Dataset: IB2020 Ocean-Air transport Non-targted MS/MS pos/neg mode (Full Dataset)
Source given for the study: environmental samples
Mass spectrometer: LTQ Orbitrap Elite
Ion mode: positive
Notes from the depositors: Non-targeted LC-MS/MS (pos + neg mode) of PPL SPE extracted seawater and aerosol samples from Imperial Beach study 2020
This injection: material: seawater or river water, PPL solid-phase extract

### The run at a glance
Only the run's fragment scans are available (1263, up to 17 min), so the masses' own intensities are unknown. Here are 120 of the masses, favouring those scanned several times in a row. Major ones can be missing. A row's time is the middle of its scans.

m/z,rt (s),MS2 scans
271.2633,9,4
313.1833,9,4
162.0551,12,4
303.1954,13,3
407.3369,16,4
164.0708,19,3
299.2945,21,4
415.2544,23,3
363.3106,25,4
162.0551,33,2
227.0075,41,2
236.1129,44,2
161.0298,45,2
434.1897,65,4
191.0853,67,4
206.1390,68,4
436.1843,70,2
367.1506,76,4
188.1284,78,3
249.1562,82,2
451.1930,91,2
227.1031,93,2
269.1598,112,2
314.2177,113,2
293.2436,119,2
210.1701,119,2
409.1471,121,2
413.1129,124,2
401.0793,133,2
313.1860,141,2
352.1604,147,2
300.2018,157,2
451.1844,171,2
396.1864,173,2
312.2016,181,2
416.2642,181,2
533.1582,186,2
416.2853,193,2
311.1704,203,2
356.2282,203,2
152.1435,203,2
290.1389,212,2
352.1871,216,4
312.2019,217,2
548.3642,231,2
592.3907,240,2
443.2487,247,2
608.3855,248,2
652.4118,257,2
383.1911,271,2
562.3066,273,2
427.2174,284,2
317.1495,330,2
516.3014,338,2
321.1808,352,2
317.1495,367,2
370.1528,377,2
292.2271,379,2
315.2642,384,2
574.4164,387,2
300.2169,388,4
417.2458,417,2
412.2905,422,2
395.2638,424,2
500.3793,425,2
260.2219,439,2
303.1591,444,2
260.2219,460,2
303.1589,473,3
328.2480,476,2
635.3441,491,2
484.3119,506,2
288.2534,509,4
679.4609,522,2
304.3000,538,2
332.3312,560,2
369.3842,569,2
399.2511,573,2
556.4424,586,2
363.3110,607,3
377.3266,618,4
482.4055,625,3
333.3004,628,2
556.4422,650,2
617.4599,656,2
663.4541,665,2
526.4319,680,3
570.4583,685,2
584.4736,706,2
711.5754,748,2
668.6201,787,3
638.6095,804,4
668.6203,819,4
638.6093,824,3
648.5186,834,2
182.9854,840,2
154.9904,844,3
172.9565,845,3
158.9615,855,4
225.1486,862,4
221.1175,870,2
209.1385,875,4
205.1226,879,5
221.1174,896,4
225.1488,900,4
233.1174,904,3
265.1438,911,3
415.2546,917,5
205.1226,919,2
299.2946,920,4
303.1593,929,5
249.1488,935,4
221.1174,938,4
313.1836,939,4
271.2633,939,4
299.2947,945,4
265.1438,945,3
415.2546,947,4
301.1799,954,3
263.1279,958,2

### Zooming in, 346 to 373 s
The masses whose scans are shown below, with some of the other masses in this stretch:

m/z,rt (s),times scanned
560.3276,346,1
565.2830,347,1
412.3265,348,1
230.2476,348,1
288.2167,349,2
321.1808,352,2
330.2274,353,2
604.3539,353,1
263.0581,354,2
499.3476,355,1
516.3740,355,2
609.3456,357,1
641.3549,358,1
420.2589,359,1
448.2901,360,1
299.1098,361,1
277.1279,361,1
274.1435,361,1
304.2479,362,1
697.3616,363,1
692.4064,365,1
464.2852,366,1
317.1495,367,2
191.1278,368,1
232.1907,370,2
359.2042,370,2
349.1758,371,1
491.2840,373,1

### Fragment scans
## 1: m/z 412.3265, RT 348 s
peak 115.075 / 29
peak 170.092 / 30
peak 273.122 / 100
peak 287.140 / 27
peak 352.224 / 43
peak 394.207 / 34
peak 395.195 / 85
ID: Composition C20H46NO7+; not identified further. A better scan would help confirm this.

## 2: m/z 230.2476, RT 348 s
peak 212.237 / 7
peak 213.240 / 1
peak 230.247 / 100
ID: Ion C14H32NO+, likely [M+H]+ of C14H31NO; structure open. Confidence 0.97.
Peak formulas, by exact mass:
230.247 = C14H32NO+ precursor
212.237 = C14H30N+

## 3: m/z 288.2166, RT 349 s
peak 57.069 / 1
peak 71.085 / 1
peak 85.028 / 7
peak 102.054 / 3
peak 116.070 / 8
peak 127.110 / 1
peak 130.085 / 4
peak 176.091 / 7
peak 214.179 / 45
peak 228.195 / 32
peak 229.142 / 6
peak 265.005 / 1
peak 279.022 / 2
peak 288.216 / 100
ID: Composition C15H30NO4+; not identified further. Confidence 1.00. Class: Carboxylic acids and derivatives.
Peak formulas, by exact mass:
288.216 = C15H30NO4+ precursor
229.142 = C12H21O4+
228.195 = C13H26NO2+
214.179 = C12H24NO2+
176.091 = C7H14NO4+
130.085 = C6H12NO2+
116.070 = C5H10NO2+
102.054 = C4H8NO2+
85.028 = C4H5O2+

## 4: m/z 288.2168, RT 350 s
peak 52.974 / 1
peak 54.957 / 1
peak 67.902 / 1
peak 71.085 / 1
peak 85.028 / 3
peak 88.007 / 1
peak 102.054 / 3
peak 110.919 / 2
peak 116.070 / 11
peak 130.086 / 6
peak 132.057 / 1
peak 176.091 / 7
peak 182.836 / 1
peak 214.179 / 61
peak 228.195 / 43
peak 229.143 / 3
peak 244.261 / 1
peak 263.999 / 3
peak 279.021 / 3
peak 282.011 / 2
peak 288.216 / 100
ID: Composition C15H30NO4+; not identified further. Confidence 1.00. Class: Carboxylic acids and derivatives.
Peak formulas, by exact mass:
288.216 = C15H30NO4+ precursor
229.143 = C12H21O4+
228.195 = C13H26NO2+
214.179 = C12H24NO2+
176.091 = C7H14NO4+
130.086 = C6H12NO2+
116.070 = C5H10NO2+
102.054 = C4H8NO2+
85.028 = C4H5O2+

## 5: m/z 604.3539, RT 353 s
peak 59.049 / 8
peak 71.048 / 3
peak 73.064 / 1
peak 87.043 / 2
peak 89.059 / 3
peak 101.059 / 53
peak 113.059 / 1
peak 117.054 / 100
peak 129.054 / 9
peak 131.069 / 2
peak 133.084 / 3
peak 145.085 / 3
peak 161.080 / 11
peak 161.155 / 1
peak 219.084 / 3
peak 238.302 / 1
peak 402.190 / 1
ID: Ion C26H54NO14+, likely [M+NH4]+ of C26H50O14; structure open. Confidence 0.94.
Peak formulas, by exact mass:
161.080 = C7H13O4+
129.054 = C6H9O3+
117.054 = C5H9O3+
101.059 = C5H9O2+
59.049 = C3H7O+
Ranked candidates for C26H50O14 [M+NH4]+:
COC(=O)CCOCCOCCOCCOCCOCCOCCOCCOCCOCCOCCC(=O)OC: 12%
CCOC(=O)CCOCCOCCOCCOCCOCCOCCOCCOCCOCCOCC(=O)OC: 9%
COC(=O)COCCOCCOCCOCCOCCOCCOCCOCCOCCOCCOCC1CO1 (in silico): 3%
none of these: 76%

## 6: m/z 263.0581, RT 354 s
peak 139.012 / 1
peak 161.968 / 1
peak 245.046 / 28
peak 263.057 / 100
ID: Likely Clonixin, Cc1c(Cl)cccc1Nc1ncccc1C(=O)O (C13H11ClN2O2, [M+H]+). Confidence 0.76.
Peak formulas, by exact mass:
263.057 = C13H12ClN2O2+ precursor
245.046 = C13H10ClN2O+
Ranked candidates for C13H11ClN2O2 [M+H]+:
Clonixin, Cc1c(Cl)cccc1Nc1ncccc1C(=O)O: 76%
none of these: 24%

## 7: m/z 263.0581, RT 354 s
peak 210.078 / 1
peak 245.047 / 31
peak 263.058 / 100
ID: [M+H]+ of C13H11ClN2O2: Clonixin, Cc1c(Cl)cccc1Nc1ncccc1C(=O)O. Confidence 0.94.
Peak formulas, by exact mass:
263.058 = C13H12ClN2O2+ precursor
245.047 = C13H10ClN2O+
Ranked candidates for C13H11ClN2O2 [M+H]+:
Clonixin, Cc1c(Cl)cccc1Nc1ncccc1C(=O)O: 94%
none of these: 6%

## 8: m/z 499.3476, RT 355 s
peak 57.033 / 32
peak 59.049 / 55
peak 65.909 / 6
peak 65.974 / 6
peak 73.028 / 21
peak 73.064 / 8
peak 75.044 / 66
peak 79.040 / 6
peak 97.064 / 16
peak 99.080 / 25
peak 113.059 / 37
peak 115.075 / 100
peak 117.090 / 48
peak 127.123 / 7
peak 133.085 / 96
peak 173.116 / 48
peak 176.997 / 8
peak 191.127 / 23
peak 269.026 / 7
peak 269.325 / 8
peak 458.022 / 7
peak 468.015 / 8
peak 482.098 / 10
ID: Ion C24H51O10+, likely [M+H]+ of C24H50O10; structure open. Confidence 0.91.
Peak formulas, by exact mass:
191.127 = C9H19O4+
173.116 = C9H17O3+
133.085 = C6H13O3+
117.090 = C6H13O2+
115.075 = C6H11O2+
113.059 = C6H9O2+
99.080 = C6H11O+
97.064 = C6H9O+
75.044 = C3H7O2+
73.064 = C4H9O+
73.028 = C3H5O2+
59.049 = C3H7O+
57.033 = C3H5O+

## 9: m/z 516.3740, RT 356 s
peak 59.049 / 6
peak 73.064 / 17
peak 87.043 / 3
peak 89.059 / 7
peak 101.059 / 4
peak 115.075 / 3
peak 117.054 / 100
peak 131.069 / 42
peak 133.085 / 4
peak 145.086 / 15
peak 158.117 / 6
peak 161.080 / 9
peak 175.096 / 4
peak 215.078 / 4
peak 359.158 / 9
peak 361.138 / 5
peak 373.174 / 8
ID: Ion C24H54NO10+, likely [M+NH4]+ of C24H50O10; structure open. Confidence 0.85. Class: Organooxygen compounds.
Peak formulas, by exact mass:
175.096 = C8H15O4+
161.080 = C7H13O4+
158.117 = C8H16NO2+
145.086 = C7H13O3+
131.069 = C6H11O3+
117.054 = C5H9O3+
89.059 = C4H9O2+
73.064 = C4H9O+
59.049 = C3H7O+

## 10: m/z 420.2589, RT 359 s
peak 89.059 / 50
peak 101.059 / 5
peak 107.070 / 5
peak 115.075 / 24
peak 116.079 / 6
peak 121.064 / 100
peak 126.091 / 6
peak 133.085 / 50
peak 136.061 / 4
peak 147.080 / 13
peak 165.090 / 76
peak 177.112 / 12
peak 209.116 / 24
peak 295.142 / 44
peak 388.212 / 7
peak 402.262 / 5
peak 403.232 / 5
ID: Likely OCCOCCOCCOCCOCCOCCOCCOc1ccccc1 (C20H34O8, [M+NH4]+). Confidence 0.76. Class: Phenol ethers.
Peak formulas, by exact mass:
403.232 = C20H35O8+
209.116 = C12H17O3+ (*CCOCCOCCOc1ccccc1)
177.112 = C8H17O4+ (*CCOCCOCCOCCO)
165.090 = C10H13O2+ (*CCOCCOc1ccccc1)
147.080 = C10H11O+
133.085 = C6H13O3+ (*CCOCCOCCO)
121.064 = C8H9O+ (*CCOc1ccccc1)
115.075 = C6H11O2+
107.070 = C4H11O3+ (*OCCOCCO)
101.059 = C5H9O2+
89.059 = C4H9O2+ (*CCOCCO)
Ranked candidates for C20H34O8 [M+NH4]+:
OCCOCCOCCOCCOCCOCCOCCOc1ccccc1: 76%
none of these: 24%

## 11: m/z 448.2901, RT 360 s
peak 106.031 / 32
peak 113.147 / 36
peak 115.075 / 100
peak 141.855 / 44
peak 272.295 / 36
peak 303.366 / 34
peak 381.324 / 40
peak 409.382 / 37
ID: Ion formula probably C20H43NNaO8+. Another ion of the same compound would help confirm this.

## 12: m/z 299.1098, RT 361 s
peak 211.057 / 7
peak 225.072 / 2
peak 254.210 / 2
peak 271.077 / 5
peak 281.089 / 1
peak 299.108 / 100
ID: [M+Na]+ of C12H20O7: Triethyl citrate, CCOC(=O)CC(O)(CC(=O)OCC)C(=O)OCC. Confidence 0.92. Class: Carboxylic acids and derivatives.
Peak formulas, by exact mass:
299.108 = C12H20NaO7+ precursor
271.077 = C10H16NaO7+
225.072 = C9H14NaO5+
211.057 = C8H12NaO5+
Ranked candidates for C12H20O7 [M+Na]+:
Triethyl citrate, CCOC(=O)CC(O)(CC(=O)OCC)C(=O)OCC: 92%
none of these: 8%

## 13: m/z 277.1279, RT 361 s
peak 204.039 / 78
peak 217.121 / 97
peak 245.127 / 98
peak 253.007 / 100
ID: Appears at about the same time as scan 12, and together they fit one molecule, C12H20O7, as [M+Na]+ there and [M+H]+ here. So this ion is probably C12H21O7+.

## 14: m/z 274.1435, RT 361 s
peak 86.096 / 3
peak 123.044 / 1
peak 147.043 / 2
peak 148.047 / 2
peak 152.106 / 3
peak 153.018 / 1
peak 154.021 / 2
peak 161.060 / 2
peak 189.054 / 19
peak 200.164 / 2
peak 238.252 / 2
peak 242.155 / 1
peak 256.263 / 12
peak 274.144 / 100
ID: [M+H]+ of C16H19NO3; best candidate, uncertain: O=C(C=CC=Cc1ccc(O)c(O)c1)N1CCCCC1. A better scan would help confirm this. Confidence 0.55.
Peak formulas, by exact mass:
274.144 = C16H20NO3+ precursor
189.054 = C11H9O3+
161.060 = C10H9O2+
152.106 = C9H14NO+
147.043 = C9H7O2+
123.044 = C7H7O2+
86.096 = C5H12N+
Ranked candidates for C16H19NO3 [M+H]+:
O=C(C=CC=Cc1ccc(O)c(O)c1)N1CCCCC1: 55%
none of these: 45%

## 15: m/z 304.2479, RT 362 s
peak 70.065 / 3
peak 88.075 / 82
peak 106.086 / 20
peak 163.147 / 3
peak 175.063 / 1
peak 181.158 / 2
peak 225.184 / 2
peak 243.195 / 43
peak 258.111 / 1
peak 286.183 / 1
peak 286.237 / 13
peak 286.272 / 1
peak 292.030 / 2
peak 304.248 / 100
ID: Ion C16H34NO4+, likely [M+H]+ of C16H33NO4; structure open. Confidence 0.99. Class: Fatty Acyls.
Peak formulas, by exact mass:
304.248 = C16H34NO4+ precursor
286.237 = C16H32NO3+
243.195 = C14H27O3+
163.147 = C12H19+
106.086 = C4H12NO2+
88.075 = C4H10NO+
70.065 = C4H8N+
Ranked candidates for C16H33NO4 [M+H]+:
O=C(CCCCCCCCCCCO)OCCNCCO (in silico): 6%
O=C(CCCCCCCCCCCO)N(CCO)CCO (in silico): 6%
none of these: 88%

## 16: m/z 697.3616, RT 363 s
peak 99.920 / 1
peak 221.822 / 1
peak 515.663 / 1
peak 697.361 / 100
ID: Ion formula probably C30H58NaO16+. Another ion of the same compound would help confirm this.

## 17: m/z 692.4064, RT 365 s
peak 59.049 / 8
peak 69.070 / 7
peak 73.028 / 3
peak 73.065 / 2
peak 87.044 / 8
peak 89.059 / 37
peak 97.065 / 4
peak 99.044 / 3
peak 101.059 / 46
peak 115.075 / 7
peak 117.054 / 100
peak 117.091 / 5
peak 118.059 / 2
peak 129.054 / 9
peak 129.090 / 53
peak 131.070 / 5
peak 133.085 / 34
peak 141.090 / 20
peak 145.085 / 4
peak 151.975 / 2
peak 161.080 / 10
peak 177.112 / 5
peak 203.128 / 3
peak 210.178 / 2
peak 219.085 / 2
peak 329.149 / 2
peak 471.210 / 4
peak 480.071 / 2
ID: Ion C30H62NO16+, likely [M+NH4]+ of C30H58O16; structure open. A better scan would help confirm this. Confidence 0.88.
Peak formulas, by exact mass:
177.112 = C8H17O4+
161.080 = C7H13O4+
145.085 = C7H13O3+
141.090 = C8H13O2+
133.085 = C6H13O3+
131.070 = C6H11O3+
129.090 = C7H13O2+
129.054 = C6H9O3+
117.091 = C6H13O2+
117.054 = C5H9O3+
115.075 = C6H11O2+
101.059 = C5H9O2+
89.059 = C4H9O2+
87.044 = C4H7O2+
69.070 = C5H9+
59.049 = C3H7O+
Ranked candidates for C30H58O16 [M+NH4]+:
COC(=O)CCOCCOCCOCCOCCOCCOCCOCCOCCOCCOCCOCCOCCC(=O)OC: 13%
CCOC(=O)CCOCCOCCOCCOCCOCCOCCOCCOCCOCCOCCOCCOCC(=O)OC: 11%
CCC(=O)OCCOCCOCCOCCOCCOCCOCCOCCOCCOCCOCCOCCOCC(=O)OC (in silico): 3%
none of these: 73%

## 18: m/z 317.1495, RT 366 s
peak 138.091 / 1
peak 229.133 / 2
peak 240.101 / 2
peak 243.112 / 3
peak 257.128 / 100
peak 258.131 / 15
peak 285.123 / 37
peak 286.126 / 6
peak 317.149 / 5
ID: Ion C17H21N2O4+, likely [M+H]+ of C17H20N2O4; structure open. Confidence 0.88.
Peak formulas, by exact mass:
317.149 = C17H21N2O4+ precursor
285.123 = C16H17N2O3+
257.128 = C15H17N2O2+

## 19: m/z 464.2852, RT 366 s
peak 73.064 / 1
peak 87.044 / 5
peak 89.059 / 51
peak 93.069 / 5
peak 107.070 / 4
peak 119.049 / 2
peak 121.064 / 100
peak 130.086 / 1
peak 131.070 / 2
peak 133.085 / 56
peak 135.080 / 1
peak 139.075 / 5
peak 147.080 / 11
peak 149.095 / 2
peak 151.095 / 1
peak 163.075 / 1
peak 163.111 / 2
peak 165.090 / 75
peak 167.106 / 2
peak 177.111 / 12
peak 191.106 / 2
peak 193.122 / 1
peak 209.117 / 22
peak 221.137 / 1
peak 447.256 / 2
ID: [M+NH4]+ of C22H38O9; best candidate, uncertain: OCCOCCOCCOCCOCCOCCOCCOCCOc1ccccc1. Confidence 0.68. Class: Phenol ethers.
Peak formulas, by exact mass:
209.117 = C12H17O3+
177.111 = C8H17O4+
165.090 = C10H13O2+
147.080 = C10H11O+
139.075 = C8H11O2+
133.085 = C6H13O3+
121.064 = C8H9O+
107.070 = C4H11O3+
93.069 = C7H9+
89.059 = C4H9O2+
87.044 = C4H7O2+
Ranked candidates for C22H38O9 [M+NH4]+:
OCCOCCOCCOCCOCCOCCOCCOCCOc1ccccc1: 68%
none of these: 32%

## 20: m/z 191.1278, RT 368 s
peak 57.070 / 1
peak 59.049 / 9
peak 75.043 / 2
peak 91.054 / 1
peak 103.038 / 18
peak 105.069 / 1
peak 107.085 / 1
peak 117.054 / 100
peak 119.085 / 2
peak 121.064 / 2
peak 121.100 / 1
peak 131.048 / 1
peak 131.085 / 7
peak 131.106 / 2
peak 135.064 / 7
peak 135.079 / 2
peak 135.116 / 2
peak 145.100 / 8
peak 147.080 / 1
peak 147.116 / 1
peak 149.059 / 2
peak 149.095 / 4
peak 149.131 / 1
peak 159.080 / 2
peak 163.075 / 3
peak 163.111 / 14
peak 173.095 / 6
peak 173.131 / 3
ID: Ion C9H19O4+, likely [M+H]+ of C9H18O4; structure open. Confidence 0.94.
Peak formulas, by exact mass:
135.064 = C5H11O4+
117.054 = C5H9O3+
103.038 = C4H7O3+
59.049 = C3H7O+

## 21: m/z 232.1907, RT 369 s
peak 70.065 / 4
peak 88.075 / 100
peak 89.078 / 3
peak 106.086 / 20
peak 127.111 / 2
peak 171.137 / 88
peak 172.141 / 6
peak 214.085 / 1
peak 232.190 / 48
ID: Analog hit: Lauryl diethanolamide | CCCCCCCCCCCC(=O)N(CCO)CCO | [M+H]+ | delta -56.0626 | -C4H8. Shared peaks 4, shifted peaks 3. Ion C12H26NO3+, neutral C12H25NO3. Reads as C4H8 fewer (shorter chain). Treat the relationship as a lead only.
Peak formulas, by exact mass:
232.190 = C12H26NO3+ precursor
171.137 = C10H19O2+
127.111 = C8H15O+
106.086 = C4H12NO2+
88.075 = C4H10NO+
70.065 = C4H8N+

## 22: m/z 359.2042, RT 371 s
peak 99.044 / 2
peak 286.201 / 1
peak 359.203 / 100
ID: Composition C14H27N6O5+; not identified further. Confidence 0.95. Class: Organonitrogen compounds. A better scan would help confirm this.
Peak formulas, by exact mass:
359.203 = C14H27N6O5+ precursor
99.044 = C5H7O2+

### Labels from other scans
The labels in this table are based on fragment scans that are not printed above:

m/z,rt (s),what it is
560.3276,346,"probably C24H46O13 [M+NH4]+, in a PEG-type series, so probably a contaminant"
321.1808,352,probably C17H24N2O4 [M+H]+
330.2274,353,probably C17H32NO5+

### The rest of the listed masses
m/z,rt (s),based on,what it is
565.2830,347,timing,"probably [M+Na]+ of the molecule that gives 560.3276 (C24H46O13), in a PEG-type series, so probably a contaminant"
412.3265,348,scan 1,probably C20H46NO7+
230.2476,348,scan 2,probably C14H31NO [M+H]+
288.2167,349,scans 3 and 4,C15H30NO4+
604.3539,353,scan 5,"probably C26H50O14 [M+NH4]+, in a PEG-type series, so probably a contaminant"
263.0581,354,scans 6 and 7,"likely Clonixin, C13H11ClN2O2 [M+H]+"
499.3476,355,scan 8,probably C24H50O10 [M+H]+
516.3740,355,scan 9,probably C24H50O10 [M+NH4]+
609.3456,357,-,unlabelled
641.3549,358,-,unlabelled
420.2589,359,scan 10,"likely OCCOCCOCCOCCOCCOCCOCCOc1ccccc1, C20H34O8 [M+NH4]+, usually a lab contaminant"
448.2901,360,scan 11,tentatively C20H43NNaO8+
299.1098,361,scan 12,"Triethyl citrate, C12H20O7 [M+Na]+, usually a lab contaminant"
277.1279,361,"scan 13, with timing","probably [M+H]+ of the molecule that gives 299.1098 (Triethyl citrate), usually a lab contaminant"
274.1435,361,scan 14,"tentatively O=C(C=CC=Cc1ccc(O)c(O)c1)N1CCCCC1, C16H19NO3 [M+H]+"
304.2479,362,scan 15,probably C16H33NO4 [M+H]+
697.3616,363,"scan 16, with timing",probably [M+Na]+ of the molecule that gives 692.4064 (C30H58O16)
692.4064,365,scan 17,probably C30H58O16 [M+NH4]+
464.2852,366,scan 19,"tentatively OCCOCCOCCOCCOCCOCCOCCOCCOc1ccccc1, C22H38O9 [M+NH4]+, usually a lab contaminant"
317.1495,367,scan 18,probably C17H20N2O4 [M+H]+
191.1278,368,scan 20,probably C9H18O4 [M+H]+
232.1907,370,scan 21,probably C12H25NO3 [M+H]+
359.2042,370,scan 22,probably C14H27N6O5+
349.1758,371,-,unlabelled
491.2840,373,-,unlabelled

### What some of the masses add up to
- At 346 s, 2 masses probably come from one molecule, C24H46O13, in a PEG-type series, so probably a contaminant: 560.3276 [M+NH4]+ and 565.2830 [M+Na]+.
- At 361 s, 2 masses probably come from one molecule, Triethyl citrate (C12H20O7), usually a lab contaminant: 299.1098 [M+Na]+ and 277.1279 [M+H]+.
- At 365 s, 2 masses probably come from one molecule, C30H58O16: 692.4064 [M+NH4]+ and 697.3616 [M+Na]+.